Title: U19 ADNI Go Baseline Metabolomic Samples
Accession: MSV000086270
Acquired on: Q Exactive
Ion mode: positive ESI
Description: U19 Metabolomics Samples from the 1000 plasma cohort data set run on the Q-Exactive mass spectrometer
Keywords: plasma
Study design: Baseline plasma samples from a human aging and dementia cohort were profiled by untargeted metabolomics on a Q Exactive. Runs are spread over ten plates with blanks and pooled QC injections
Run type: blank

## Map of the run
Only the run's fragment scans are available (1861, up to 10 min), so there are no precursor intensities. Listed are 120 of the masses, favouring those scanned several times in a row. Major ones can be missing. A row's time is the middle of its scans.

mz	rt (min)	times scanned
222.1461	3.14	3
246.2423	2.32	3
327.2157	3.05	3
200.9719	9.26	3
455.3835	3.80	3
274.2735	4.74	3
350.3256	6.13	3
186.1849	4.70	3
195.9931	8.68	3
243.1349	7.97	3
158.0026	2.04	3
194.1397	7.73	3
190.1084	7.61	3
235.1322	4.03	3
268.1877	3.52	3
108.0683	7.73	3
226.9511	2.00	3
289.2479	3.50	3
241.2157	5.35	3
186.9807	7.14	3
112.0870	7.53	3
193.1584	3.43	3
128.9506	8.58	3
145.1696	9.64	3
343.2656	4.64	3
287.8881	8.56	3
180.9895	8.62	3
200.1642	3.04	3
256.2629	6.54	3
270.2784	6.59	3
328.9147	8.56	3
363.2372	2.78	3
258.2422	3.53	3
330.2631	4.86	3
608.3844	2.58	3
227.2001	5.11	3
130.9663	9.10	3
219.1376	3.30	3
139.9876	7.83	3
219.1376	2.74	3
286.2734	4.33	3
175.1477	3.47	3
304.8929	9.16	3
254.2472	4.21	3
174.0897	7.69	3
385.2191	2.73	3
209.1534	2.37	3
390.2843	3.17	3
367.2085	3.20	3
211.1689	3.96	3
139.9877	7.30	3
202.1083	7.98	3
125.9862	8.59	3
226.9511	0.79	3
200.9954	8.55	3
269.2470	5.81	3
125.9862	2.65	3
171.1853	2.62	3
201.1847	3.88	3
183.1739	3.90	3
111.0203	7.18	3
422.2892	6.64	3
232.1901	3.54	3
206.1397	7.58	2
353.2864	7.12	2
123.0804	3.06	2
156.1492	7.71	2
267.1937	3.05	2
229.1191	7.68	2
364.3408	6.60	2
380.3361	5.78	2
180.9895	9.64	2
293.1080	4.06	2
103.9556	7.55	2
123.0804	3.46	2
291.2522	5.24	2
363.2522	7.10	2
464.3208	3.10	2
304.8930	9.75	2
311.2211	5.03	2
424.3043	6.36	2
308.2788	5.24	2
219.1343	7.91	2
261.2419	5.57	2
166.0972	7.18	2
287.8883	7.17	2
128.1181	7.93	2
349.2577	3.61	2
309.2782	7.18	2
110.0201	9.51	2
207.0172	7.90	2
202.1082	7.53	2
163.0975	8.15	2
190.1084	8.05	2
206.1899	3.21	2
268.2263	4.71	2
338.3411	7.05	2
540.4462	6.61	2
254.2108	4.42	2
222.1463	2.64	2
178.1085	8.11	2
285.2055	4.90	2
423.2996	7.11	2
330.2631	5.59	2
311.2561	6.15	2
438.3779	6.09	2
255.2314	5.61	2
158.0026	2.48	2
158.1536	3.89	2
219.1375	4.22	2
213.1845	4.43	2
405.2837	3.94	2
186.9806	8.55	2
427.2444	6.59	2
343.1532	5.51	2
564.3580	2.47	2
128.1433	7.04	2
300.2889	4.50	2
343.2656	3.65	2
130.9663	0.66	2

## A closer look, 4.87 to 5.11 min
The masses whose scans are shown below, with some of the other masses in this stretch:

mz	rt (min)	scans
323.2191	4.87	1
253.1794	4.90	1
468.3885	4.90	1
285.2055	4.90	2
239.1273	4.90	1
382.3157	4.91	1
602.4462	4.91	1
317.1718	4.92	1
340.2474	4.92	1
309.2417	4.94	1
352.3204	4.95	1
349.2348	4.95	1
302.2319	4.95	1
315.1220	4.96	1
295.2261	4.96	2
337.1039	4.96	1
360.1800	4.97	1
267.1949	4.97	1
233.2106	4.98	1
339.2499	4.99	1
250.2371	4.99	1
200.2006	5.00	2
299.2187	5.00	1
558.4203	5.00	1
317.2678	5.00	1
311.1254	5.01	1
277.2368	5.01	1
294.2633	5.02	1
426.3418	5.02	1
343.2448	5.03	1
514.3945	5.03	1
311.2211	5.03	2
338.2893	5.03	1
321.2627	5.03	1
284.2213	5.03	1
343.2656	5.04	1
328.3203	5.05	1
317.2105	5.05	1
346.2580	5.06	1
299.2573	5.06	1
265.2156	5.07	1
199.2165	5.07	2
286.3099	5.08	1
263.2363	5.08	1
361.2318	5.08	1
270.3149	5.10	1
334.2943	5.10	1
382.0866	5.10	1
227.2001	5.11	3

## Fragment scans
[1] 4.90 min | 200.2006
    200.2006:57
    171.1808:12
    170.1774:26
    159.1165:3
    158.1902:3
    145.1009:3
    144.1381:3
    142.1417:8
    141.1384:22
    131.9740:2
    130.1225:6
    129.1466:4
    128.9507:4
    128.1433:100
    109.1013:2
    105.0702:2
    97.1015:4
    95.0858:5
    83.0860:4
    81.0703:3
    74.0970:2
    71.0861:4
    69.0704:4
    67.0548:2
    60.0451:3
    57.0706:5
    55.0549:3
Ion C12H26NO+, likely [M+H]+ of C12H25NO; structure open.
Fragment ions:
200.2006 = C12H26NO+ precursor
130.1225 = C7H16NO+ loss of C5H10
128.1433 = C8H18N+ loss of C4H8O
95.0858 = C7H11+
83.0860 = C6H11+
57.0706 = C4H9+

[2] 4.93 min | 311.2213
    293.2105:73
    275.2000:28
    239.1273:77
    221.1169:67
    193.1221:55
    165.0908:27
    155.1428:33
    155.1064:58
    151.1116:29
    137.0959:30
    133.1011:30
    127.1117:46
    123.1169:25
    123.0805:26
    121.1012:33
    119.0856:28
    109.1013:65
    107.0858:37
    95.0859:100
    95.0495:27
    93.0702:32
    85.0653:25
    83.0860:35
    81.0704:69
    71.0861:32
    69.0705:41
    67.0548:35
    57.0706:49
Composition C18H31O4+; not identified further.
Fragment ions:
293.2105 = C18H29O3+ loss of H2O
275.2000 = C18H27O2+ loss of 2 H2O
239.1273 = C13H19O4+ loss of C5H12
193.1221 = C12H17O2+
165.0908 = C10H13O2+
155.1428 = C10H19O+
155.1064 = C9H15O2+
151.1116 = C10H15O+
137.0959 = C9H13O+
133.1011 = C10H13+
127.1117 = C8H15O+
123.0805 = C8H11O+
119.0856 = C9H11+
109.1013 = C8H13+
107.0858 = C8H11+
95.0859 = C7H11+
95.0495 = C6H7O+
93.0702 = C7H9+
85.0653 = C5H9O+
83.0860 = C6H11+
81.0704 = C6H9+
71.0861 = C5H11+
69.0705 = C5H9+
67.0548 = C5H7+
57.0706 = C4H9+

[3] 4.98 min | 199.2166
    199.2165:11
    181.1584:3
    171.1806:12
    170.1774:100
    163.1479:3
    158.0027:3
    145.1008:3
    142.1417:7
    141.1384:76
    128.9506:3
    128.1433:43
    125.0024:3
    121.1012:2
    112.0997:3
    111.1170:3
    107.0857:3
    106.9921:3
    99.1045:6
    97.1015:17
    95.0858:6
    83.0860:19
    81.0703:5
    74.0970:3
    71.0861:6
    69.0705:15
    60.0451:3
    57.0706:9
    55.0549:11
Tentative composition C12H27N2+. The call may need more than this one scan.
Fragment ions:
199.2165 = C12H27N2+ precursor
141.1384 = C8H17N2+ loss of C4H10
128.1433 = C8H18N+ loss of C4H9N
97.1015 = C7H13+
95.0858 = C7H11+
83.0860 = C6H11+
81.0703 = C6H9+
71.0861 = C5H11+
69.0705 = C5H9+
57.0706 = C4H9+
55.0549 = C4H7+

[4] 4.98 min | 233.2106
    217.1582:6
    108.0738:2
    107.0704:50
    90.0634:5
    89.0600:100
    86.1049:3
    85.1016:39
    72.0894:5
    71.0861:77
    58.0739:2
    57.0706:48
Tentatively 2-(2-nonoxyethoxy)ethanol, CCCCCCCCCOCCOCCO (C13H28O3, [M+H]+). Class: Organooxygen compounds.
Candidates for C13H28O3 [M+H]+, with the chance of each:
2-(2-nonoxyethoxy)ethanol, CCCCCCCCCOCCOCCO 57%
2-[2-(7-methyloctoxy)ethoxy]ethanol, CC(C)CCCCCCOCCOCCO 4%
none of these 39%
Fragment ions:
107.0704 = C4H11O3+
85.1016 = C6H13+
71.0861 = C5H11+
57.0706 = C4H9+

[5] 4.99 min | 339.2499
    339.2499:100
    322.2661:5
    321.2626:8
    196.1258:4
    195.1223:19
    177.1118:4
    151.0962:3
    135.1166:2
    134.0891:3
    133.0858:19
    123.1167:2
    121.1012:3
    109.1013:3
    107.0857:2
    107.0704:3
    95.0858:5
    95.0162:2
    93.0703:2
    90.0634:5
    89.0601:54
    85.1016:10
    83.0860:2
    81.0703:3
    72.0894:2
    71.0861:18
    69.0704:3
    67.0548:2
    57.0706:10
Ion C18H36NaO4+, likely [M+Na]+ of C18H36O4; structure open.
Fragment ions:
339.2499 = C18H36NaO4+ precursor
151.0962 = C6H15O4+
109.1013 = C8H13+
107.0704 = C4H11O3+
95.0858 = C7H11+
85.1016 = C6H13+
83.0860 = C6H11+
81.0703 = C6H9+
71.0861 = C5H11+
69.0704 = C5H9+
57.0706 = C4H9+

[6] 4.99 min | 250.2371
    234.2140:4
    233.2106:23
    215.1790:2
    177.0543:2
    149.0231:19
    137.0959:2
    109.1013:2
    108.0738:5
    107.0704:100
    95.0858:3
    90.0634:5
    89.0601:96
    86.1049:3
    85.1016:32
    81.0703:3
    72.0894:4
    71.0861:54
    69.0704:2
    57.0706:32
Appears at about the same time as scan 4, and together they fit one molecule, C13H28O3, as [M+H]+ there and [M+NH4]+ here. The ion is then C13H32NO3+.
Candidates for C13H28O3 [M+NH4]+, with the chance of each:
2-(2-nonoxyethoxy)ethanol, CCCCCCCCCOCCOCCO 41%
2-[2-(7-methyloctoxy)ethoxy]ethanol, CC(C)CCCCCCOCCOCCO 9%
2-[2-(6-methyloctoxy)ethoxy]ethanol, CCC(C)CCCCCOCCOCCO 4%
none of these 46%
Fragment ions:
233.2106 = C13H29O3+ loss of NH3
107.0704 = C4H11O3+
85.1016 = C6H13+
71.0861 = C5H11+
57.0706 = C4H9+

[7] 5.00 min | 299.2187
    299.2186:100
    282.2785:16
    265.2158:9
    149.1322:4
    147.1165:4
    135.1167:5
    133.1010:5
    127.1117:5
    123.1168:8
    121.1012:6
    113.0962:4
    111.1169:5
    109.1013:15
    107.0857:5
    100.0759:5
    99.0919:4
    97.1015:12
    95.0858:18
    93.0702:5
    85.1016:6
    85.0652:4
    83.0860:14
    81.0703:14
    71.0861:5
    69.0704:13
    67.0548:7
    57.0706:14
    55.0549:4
Ion C15H32NaO4+, likely [M+Na]+ of C15H32O4; structure open. Class: Organooxygen compounds. This ion alone may not settle the call.
Fragment ions:
299.2186 = C15H32NaO4+ precursor
149.1322 = C11H17+
147.1165 = C11H15+
133.1010 = C10H13+
127.1117 = C8H15O+
113.0962 = C7H13O+
111.1169 = C8H15+
109.1013 = C8H13+
107.0857 = C8H11+
97.1015 = C7H13+
95.0858 = C7H11+
93.0702 = C7H9+
85.1016 = C6H13+
85.0652 = C5H9O+
83.0860 = C6H11+
81.0703 = C6H9+
71.0861 = C5H11+
69.0704 = C5H9+
67.0548 = C5H7+
57.0706 = C4H9+
55.0549 = C4H7+

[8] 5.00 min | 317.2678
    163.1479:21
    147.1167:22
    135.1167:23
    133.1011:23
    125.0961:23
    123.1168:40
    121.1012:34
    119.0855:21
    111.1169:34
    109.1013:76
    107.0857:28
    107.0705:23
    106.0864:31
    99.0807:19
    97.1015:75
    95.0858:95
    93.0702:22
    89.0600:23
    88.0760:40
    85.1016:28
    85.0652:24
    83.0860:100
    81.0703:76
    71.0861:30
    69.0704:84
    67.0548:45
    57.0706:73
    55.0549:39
Comes out with scan 5, and together they fit one molecule, C18H36O4, as [M+Na]+ there and [M+H]+ here. Likely 9,10-Dihydroxystearic acid, CCCCCCCCC(O)C(O)CCCCCCCC(=O)O or a close isomer (C18H36O4, [M+H]+). Class: Fatty Acyls.
Fragment ions:
163.1479 = C12H19+
147.1167 = C11H15+
133.1011 = C10H13+
125.0961 = C8H13O+
119.0855 = C9H11+
111.1169 = C8H15+
109.1013 = C8H13+
107.0857 = C8H11+
107.0705 = C4H11O3+
99.0807 = C6H11O+
97.1015 = C7H13+
95.0858 = C7H11+
93.0702 = C7H9+
85.1016 = C6H13+
85.0652 = C5H9O+
83.0860 = C6H11+
81.0703 = C6H9+
71.0861 = C5H11+
69.0704 = C5H9+
67.0548 = C5H7+
57.0706 = C4H9+
55.0549 = C4H7+

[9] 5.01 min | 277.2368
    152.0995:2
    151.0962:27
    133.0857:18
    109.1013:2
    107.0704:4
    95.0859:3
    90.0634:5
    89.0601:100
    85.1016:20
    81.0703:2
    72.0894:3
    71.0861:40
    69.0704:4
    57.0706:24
Appears at about the same time as scan 7, and together they fit one molecule, C15H32O4, as [M+Na]+ there and [M+H]+ here. Tentatively 2-[2-(2-nonoxyethoxy)ethoxy]ethanol, CCCCCCCCCOCCOCCOCCO (C15H32O4, [M+H]+). Class: Organooxygen compounds.
Candidates for C15H32O4 [M+H]+, with the chance of each:
2-[2-(2-nonoxyethoxy)ethoxy]ethanol, CCCCCCCCCOCCOCCOCCO 63%
none of these 37%
Fragment ions:
151.0962 = C6H15O4+
85.1016 = C6H13+
71.0861 = C5H11+
57.0706 = C4H9+

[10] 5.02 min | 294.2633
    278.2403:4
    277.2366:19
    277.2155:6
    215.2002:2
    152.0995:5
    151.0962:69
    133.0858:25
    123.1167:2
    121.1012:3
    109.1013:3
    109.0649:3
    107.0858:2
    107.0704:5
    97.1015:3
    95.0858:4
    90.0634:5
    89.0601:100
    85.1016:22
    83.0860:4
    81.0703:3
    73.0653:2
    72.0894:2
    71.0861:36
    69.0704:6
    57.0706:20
Comes out with scan 9, and together they fit one molecule, C15H32O4, as [M+H]+ there and [M+NH4]+ here. That would make the ion C15H36NO4+.
Candidates for C15H32O4 [M+NH4]+, with the chance of each:
2-[2-(2-nonoxyethoxy)ethoxy]ethanol, CCCCCCCCCOCCOCCOCCO 49%
2-[2-[2-(7-methyloctoxy)ethoxy]ethoxy]ethanol, CC(C)CCCCCCOCCOCCOCCO 4%
2-[2-[2-(6-methyloctoxy)ethoxy]ethoxy]ethanol, CCC(C)CCCCCOCCOCCOCCO 4%
none of these 43%
Fragment ions:
151.0962 = C6H15O4+
107.0704 = C4H11O3+
95.0858 = C7H11+
85.1016 = C6H13+
71.0861 = C5H11+
69.0704 = C5H9+
57.0706 = C4H9+

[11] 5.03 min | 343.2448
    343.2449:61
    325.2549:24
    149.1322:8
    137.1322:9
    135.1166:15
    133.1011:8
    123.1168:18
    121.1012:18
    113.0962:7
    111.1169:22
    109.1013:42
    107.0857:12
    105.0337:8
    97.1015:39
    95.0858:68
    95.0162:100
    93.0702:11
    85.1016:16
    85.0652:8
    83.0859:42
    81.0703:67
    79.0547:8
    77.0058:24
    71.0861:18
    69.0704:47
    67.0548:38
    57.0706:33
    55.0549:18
Ion C17H36NaO5+, likely [M+Na]+ of C17H36O5; structure open. Class: Organooxygen compounds. This ion alone may not settle the call.
Fragment ions:
343.2449 = C17H36NaO5+ precursor
149.1322 = C11H17+
137.1322 = C10H17+
133.1011 = C10H13+
113.0962 = C7H13O+
111.1169 = C8H15+
109.1013 = C8H13+
107.0857 = C8H11+
97.1015 = C7H13+
95.0858 = C7H11+
93.0702 = C7H9+
85.1016 = C6H13+
85.0652 = C5H9O+
83.0859 = C6H11+
81.0703 = C6H9+
79.0547 = C6H7+
71.0861 = C5H11+
69.0704 = C5H9+
67.0548 = C5H7+
57.0706 = C4H9+
55.0549 = C4H7+

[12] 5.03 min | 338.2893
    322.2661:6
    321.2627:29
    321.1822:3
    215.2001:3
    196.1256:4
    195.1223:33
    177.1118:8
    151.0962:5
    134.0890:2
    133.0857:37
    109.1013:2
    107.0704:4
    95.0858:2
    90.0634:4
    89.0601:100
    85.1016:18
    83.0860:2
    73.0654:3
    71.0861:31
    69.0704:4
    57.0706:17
Appears at about the same time as scan 11, and together they fit one molecule, C17H36O5, as [M+Na]+ there and [M+NH4]+ here. That would make the ion C17H40NO5+.
Candidates for C17H36O5 [M+NH4]+, with the chance of each:
2-[2-[2-(2-nonoxyethoxy)ethoxy]ethoxy]ethanol, CCCCCCCCCOCCOCCOCCOCCO 29%
2-[2-[2-[2-(7-methyloctoxy)ethoxy]ethoxy]ethoxy]ethanol, CC(C)CCCCCCOCCOCCOCCOCCO 18%
2-[2-[2-[2-(6-methyloctoxy)ethoxy]ethoxy]ethoxy]ethanol, CCC(C)CCCCCOCCOCCOCCOCCO 9%
none of these 44%
Fragment ions:
195.1223 = C8H19O5+
151.0962 = C6H15O4+
107.0704 = C4H11O3+
85.1016 = C6H13+
71.0861 = C5H11+
69.0704 = C5H9+
57.0706 = C4H9+

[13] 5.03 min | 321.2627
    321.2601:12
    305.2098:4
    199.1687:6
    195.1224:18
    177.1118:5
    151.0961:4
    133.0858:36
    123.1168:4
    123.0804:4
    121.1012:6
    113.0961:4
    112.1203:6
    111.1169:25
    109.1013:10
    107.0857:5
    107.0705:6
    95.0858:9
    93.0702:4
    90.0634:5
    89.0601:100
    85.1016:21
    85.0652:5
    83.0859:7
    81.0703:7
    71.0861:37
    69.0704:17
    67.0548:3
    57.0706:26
Comes out with scan 11, and together they fit one molecule, C17H36O5, as [M+Na]+ there and [M+H]+ here. That would make the ion C17H37O5+.
Fragment ions:
321.2601 = C17H37O5+ precursor
195.1224 = C8H19O5+
151.0961 = C6H15O4+
123.0804 = C8H11O+
111.1169 = C8H15+
109.1013 = C8H13+
107.0857 = C8H11+
107.0705 = C4H11O3+
95.0858 = C7H11+
93.0702 = C7H9+
85.1016 = C6H13+
85.0652 = C5H9O+
83.0859 = C6H11+
81.0703 = C6H9+
71.0861 = C5H11+
69.0704 = C5H9+
57.0706 = C4H9+

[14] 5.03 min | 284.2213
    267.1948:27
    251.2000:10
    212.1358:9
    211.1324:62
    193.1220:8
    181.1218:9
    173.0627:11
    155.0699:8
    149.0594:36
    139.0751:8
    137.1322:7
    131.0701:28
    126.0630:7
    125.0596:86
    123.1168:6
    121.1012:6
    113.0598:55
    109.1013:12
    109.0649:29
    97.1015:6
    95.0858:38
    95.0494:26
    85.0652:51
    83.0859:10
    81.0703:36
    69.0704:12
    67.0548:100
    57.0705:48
Ion C16H30NO3+, likely [M+NH4]+ of C16H26O3; structure open.
Fragment ions:
267.1948 = C16H27O3+ loss of NH3
211.1324 = C12H19O3+ loss of C4H11N
181.1218 = C11H17O2+
155.0699 = C8H11O3+
149.0594 = C9H9O2+
139.0751 = C8H11O2+
137.1322 = C10H17+
131.0701 = C6H11O3+
125.0596 = C7H9O2+
113.0598 = C6H9O2+
109.1013 = C8H13+
109.0649 = C7H9O+
97.1015 = C7H13+
95.0858 = C7H11+
95.0494 = C6H7O+
85.0652 = C5H9O+
83.0859 = C6H11+
81.0703 = C6H9+
69.0704 = C5H9+
67.0548 = C5H7+
57.0705 = C4H9+

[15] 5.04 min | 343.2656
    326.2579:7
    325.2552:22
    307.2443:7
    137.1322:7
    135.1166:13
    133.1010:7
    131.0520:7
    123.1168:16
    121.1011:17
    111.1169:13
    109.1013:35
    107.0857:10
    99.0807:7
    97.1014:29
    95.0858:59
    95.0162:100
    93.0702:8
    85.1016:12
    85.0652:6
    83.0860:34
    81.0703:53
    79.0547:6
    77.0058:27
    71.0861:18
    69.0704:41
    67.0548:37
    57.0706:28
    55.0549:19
Tentative composition C20H39O2S+.
Fragment ions:
137.1322 = C10H17+
133.1010 = C10H13+
131.0520 = C6H11OS+
111.1169 = C8H15+
109.1013 = C8H13+
107.0857 = C8H11+
99.0807 = C6H11O+
97.1014 = C7H13+
95.0858 = C7H11+
95.0162 = C2H7O2S+
93.0702 = C7H9+
85.1016 = C6H13+
85.0652 = C5H9O+
83.0860 = C6H11+
81.0703 = C6H9+
79.0547 = C6H7+
77.0058 = C2H5OS+
71.0861 = C5H11+
69.0704 = C5H9+
67.0548 = C5H7+
57.0706 = C4H9+
55.0549 = C4H7+

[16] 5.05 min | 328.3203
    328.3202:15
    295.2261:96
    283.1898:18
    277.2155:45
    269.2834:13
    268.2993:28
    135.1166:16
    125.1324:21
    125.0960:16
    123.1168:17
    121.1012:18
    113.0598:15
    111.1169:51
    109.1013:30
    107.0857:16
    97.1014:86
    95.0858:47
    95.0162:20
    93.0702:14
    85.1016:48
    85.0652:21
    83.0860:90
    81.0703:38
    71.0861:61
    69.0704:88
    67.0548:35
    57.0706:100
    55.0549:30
Ion C20H42NO2+, likely [M+H]+ of C20H41NO2; structure open. Class: Fatty Acyls.
Fragment ions:
328.3202 = C20H42NO2+ precursor
269.2834 = C18H37O+ loss of C2H5NO
268.2993 = C18H38N+ loss of C2H4O2
125.1324 = C9H17+
125.0960 = C8H13O+
113.0598 = C6H9O2+
111.1169 = C8H15+
109.1013 = C8H13+
107.0857 = C8H11+
97.1014 = C7H13+
95.0858 = C7H11+
93.0702 = C7H9+
85.1016 = C6H13+
85.0652 = C5H9O+
83.0860 = C6H11+
81.0703 = C6H9+
71.0861 = C5H11+
69.0704 = C5H9+
67.0548 = C5H7+
57.0706 = C4H9+
55.0549 = C4H7+

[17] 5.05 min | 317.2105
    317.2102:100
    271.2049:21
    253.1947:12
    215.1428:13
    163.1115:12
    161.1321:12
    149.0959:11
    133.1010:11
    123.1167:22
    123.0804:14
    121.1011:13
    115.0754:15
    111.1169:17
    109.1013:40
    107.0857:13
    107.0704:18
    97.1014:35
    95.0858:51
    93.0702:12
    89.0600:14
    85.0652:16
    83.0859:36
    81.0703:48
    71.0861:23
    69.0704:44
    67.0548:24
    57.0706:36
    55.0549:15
Tentative composition C20H29O3+.
Fragment ions:
317.2102 = C20H29O3+ precursor
271.2049 = C19H27O+ loss of CH2O2
253.1947 = C19H25+ loss of CH2O2 + H2O
215.1428 = C15H19O+
163.1115 = C11H15O+
161.1321 = C12H17+
149.0959 = C10H13O+
133.1010 = C10H13+
123.0804 = C8H11O+
115.0754 = C6H11O2+
111.1169 = C8H15+
109.1013 = C8H13+
107.0857 = C8H11+
107.0704 = C4H11O3+
97.1014 = C7H13+
95.0858 = C7H11+
93.0702 = C7H9+
85.0652 = C5H9O+
83.0859 = C6H11+
81.0703 = C6H9+
71.0861 = C5H11+
69.0704 = C5H9+
67.0548 = C5H7+
57.0706 = C4H9+
55.0549 = C4H7+

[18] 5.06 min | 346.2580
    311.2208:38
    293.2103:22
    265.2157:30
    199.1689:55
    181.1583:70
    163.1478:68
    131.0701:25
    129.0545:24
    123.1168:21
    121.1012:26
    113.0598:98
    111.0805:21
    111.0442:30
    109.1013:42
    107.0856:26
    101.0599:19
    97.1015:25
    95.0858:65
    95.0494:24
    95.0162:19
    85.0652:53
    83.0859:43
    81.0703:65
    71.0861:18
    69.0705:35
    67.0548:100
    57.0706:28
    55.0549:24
Ion C18H36NO5+, likely [M+NH4]+ of C18H32O5; structure open.
Fragment ions:
265.2157 = C17H29O2+
199.1689 = C12H23O2+
181.1583 = C12H21O+
163.1478 = C12H19+
131.0701 = C6H11O3+
129.0545 = C6H9O3+
113.0598 = C6H9O2+
111.0805 = C7H11O+
111.0442 = C6H7O2+
109.1013 = C8H13+
107.0856 = C8H11+
101.0599 = C5H9O2+
97.1015 = C7H13+
95.0858 = C7H11+
95.0494 = C6H7O+
85.0652 = C5H9O+
83.0859 = C6H11+
81.0703 = C6H9+
71.0861 = C5H11+
69.0705 = C5H9+
67.0548 = C5H7+
57.0706 = C4H9+
55.0549 = C4H7+

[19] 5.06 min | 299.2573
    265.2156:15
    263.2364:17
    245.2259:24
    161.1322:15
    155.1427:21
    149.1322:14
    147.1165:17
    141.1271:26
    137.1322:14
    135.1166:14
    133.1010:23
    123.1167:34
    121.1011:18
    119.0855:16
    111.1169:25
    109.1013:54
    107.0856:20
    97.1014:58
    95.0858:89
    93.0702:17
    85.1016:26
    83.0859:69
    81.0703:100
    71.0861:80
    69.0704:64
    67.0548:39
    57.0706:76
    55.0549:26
Elutes with scan 8, and together they fit one molecule, C18H36O4, as [M+H]+ there and [M+H-H2O]+ here. The ion is then C18H35O3+.
Fragment ions:
265.2156 = C17H29O2+
263.2364 = C18H31O+ loss of 2 H2O
245.2259 = C18H29+ loss of 3 H2O
161.1322 = C12H17+
155.1427 = C10H19O+
149.1322 = C11H17+
147.1165 = C11H15+
141.1271 = C9H17O+
137.1322 = C10H17+
133.1010 = C10H13+
119.0855 = C9H11+
111.1169 = C8H15+
109.1013 = C8H13+
107.0856 = C8H11+
97.1014 = C7H13+
95.0858 = C7H11+
93.0702 = C7H9+
85.1016 = C6H13+
83.0859 = C6H11+
81.0703 = C6H9+
71.0861 = C5H11+
69.0704 = C5H9+
67.0548 = C5H7+
57.0706 = C4H9+
55.0549 = C4H7+

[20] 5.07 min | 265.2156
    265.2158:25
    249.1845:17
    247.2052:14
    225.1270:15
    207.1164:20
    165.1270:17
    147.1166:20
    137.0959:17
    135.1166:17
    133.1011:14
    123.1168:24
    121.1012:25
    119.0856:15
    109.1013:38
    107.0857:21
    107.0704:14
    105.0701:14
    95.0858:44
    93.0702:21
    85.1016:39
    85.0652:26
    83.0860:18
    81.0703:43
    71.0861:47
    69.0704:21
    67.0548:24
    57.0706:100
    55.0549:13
Composition C17H29O2+; not identified further.
Fragment ions:
265.2158 = C17H29O2+ precursor
249.1845 = C16H25O2+ loss of CH4
247.2052 = C17H27O+ loss of H2O
165.1270 = C11H17O+
147.1166 = C11H15+
137.0959 = C9H13O+
133.1011 = C10H13+
119.0856 = C9H11+
109.1013 = C8H13+
107.0857 = C8H11+
105.0701 = C8H9+
95.0858 = C7H11+
93.0702 = C7H9+
85.1016 = C6H13+
85.0652 = C5H9O+
83.0860 = C6H11+
81.0703 = C6H9+
71.0861 = C5H11+
69.0704 = C5H9+
67.0548 = C5H7+
57.0706 = C4H9+
55.0549 = C4H7+

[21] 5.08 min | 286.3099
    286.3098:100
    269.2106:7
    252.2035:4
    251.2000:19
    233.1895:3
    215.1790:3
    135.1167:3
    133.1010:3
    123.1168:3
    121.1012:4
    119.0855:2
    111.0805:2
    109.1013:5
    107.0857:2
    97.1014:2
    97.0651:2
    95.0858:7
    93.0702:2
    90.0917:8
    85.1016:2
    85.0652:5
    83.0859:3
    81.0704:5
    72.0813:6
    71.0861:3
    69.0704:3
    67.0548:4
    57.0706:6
Composition C18H40NO+; not identified further. A better scan would help confirm this.
Fragment ions:
286.3098 = C18H40NO+ precursor
109.1013 = C8H13+
97.1014 = C7H13+
95.0858 = C7H11+
90.0917 = C4H12NO+
85.1016 = C6H13+
85.0652 = C5H9O+
83.0859 = C6H11+
81.0704 = C6H9+
72.0813 = C4H10N+
71.0861 = C5H11+
69.0704 = C5H9+
67.0548 = C5H7+
57.0706 = C4H9+

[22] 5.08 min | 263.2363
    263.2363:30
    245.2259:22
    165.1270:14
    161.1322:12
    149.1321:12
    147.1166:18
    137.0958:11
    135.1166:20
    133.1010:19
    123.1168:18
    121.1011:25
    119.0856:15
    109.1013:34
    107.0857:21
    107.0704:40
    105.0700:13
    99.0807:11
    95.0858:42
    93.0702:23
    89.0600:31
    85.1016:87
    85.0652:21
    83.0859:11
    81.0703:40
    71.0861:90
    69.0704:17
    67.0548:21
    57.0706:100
Composition C18H31O+; not identified further.
Candidates, with the chance of each:
CCC=CCC=CCC=CCCC(=O)CCCCC as [M+H]+ (in silico) 5%
11-(3-pentyloxiran-2-yl)undec-9-enal, CCCCCC1OC1CC=CCCCCCCCC=O as [M+H-H2O]+ 4%
none of these 91%
Fragment ions:
263.2363 = C18H31O+ precursor
245.2259 = C18H29+ loss of H2O
165.1270 = C11H17O+ loss of C7H14
161.1322 = C12H17+
149.1321 = C11H17+
147.1166 = C11H15+
137.0958 = C9H13O+
133.1010 = C10H13+
119.0856 = C9H11+
109.1013 = C8H13+
107.0857 = C8H11+
105.0700 = C8H9+
99.0807 = C6H11O+
95.0858 = C7H11+
93.0702 = C7H9+
85.1016 = C6H13+
85.0652 = C5H9O+
83.0859 = C6H11+
81.0703 = C6H9+
71.0861 = C5H11+
69.0704 = C5H9+
67.0548 = C5H7+
57.0706 = C4H9+

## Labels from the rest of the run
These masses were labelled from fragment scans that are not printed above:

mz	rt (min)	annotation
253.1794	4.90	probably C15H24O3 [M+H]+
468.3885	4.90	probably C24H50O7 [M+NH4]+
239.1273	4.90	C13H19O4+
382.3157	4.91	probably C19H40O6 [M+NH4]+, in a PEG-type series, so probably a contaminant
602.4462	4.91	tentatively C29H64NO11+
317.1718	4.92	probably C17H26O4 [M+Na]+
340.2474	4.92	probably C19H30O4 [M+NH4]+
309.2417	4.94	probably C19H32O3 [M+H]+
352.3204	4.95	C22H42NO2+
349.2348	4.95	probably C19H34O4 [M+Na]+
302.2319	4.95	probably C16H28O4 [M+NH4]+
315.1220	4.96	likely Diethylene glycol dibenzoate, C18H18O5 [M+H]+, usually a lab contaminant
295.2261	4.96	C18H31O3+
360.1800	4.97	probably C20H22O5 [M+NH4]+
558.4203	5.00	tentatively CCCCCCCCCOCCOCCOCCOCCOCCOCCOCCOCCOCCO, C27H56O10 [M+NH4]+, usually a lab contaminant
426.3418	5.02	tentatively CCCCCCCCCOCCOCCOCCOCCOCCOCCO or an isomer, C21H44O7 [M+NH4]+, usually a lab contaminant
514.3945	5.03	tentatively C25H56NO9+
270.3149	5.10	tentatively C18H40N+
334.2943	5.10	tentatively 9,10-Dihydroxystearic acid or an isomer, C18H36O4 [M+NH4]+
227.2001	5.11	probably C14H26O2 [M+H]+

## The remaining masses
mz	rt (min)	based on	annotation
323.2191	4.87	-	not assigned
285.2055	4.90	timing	probably [M+H]+ of the molecule that gives 302.2319 (C16H28O4)
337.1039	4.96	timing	probably [M+Na]+ of the molecule that gives 315.1220 (likely Diethylene glycol dibenzoate), usually a lab contaminant
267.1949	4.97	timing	probably [M+H-H2O]+ of the molecule that gives 302.2319 (C16H28O4)
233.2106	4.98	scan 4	tentatively 2-(2-nonoxyethoxy)ethanol, C13H28O3 [M+H]+, usually a lab contaminant
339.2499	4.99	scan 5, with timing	probably [M+Na]+ of the molecule that gives 317.2678 (likely 9,10-Dihydroxystearic acid or an isomer)
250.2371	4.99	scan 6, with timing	probably [M+NH4]+ of the molecule that gives 233.2106 (tentatively 2-(2-nonoxyethoxy)ethanol), usually a lab contaminant
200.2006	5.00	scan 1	probably C12H25NO [M+H]+
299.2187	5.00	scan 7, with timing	probably [M+Na]+ of the molecule that gives 277.2368 (tentatively 2-[2-(2-nonoxyethoxy)ethoxy]ethanol), usually a lab contaminant
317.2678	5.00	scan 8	likely 9,10-Dihydroxystearic acid or an isomer, C18H36O4 [M+H]+
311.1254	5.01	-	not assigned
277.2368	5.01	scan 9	tentatively 2-[2-(2-nonoxyethoxy)ethoxy]ethanol, C15H32O4 [M+H]+, usually a lab contaminant
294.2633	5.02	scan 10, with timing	probably [M+NH4]+ of the molecule that gives 277.2368 (tentatively 2-[2-(2-nonoxyethoxy)ethoxy]ethanol), usually a lab contaminant
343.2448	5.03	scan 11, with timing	probably [M+Na]+ of the molecule that gives 321.2627 (C17H36O5)
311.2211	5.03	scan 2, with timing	probably [M+H-H2O]+ of the molecule that gives 346.2580 (C18H32O5)
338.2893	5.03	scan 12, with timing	probably [M+NH4]+ of the molecule that gives 321.2627 (C17H36O5)
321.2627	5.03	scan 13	probably C17H36O5 [M+H]+
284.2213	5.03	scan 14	probably C16H26O3 [M+NH4]+
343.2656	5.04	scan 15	tentatively C20H39O2S+
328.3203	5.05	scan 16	probably C20H41NO2 [M+H]+
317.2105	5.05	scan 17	tentatively C20H29O3+
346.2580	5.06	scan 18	probably C18H32O5 [M+NH4]+
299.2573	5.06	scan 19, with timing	probably [M+H-H2O]+ of the molecule that gives 317.2678 (likely 9,10-Dihydroxystearic acid or an isomer)
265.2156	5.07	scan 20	C17H29O2+
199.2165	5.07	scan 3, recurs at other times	tentatively C12H27N2+ (perhaps background, or a peak's tail)
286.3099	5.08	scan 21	probably C18H40NO+
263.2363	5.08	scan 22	C18H31O+
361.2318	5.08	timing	probably [M+2Na-H]+ of the molecule that gives 317.2678 (likely 9,10-Dihydroxystearic acid or an isomer)
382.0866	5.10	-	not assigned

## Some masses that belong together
- At 4.95 min, 3 masses probably come from one molecule, C16H28O4: 302.2319 [M+NH4]+, 285.2055 [M+H]+ and 267.1949 [M+H-H2O]+.
- At 4.96 min, 2 masses probably come from one molecule, likely Diethylene glycol dibenzoate (C18H18O5), usually a lab contaminant: 315.1220 [M+H]+ and 337.1039 [M+Na]+.
- At 4.98 min, 2 masses probably come from one molecule, tentatively 2-(2-nonoxyethoxy)ethanol (C13H28O3), usually a lab contaminant: 233.2106 [M+H]+ and 250.2371 [M+NH4]+.
- At 5.00 min, 4 masses probably come from one molecule, likely 9,10-Dihydroxystearic acid or an isomer (C18H36O4): 317.2678 [M+H]+, 339.2499 [M+Na]+, 299.2573 [M+H-H2O]+ and 361.2318 [M+2Na-H]+.
- At 5.01 min, 3 masses probably come from one molecule, tentatively 2-[2-(2-nonoxyethoxy)ethoxy]ethanol (C15H32O4), usually a lab contaminant: 277.2368 [M+H]+, 299.2187 [M+Na]+ and 294.2633 [M+NH4]+.
- At 5.03 min, 3 masses probably come from one molecule, C17H36O5: 321.2627 [M+H]+, 343.2448 [M+Na]+ and 338.2893 [M+NH4]+.
- At 5.06 min, 2 masses probably come from one molecule, C18H32O5: 346.2580 [M+NH4]+ and 311.2211 [M+H-H2O]+.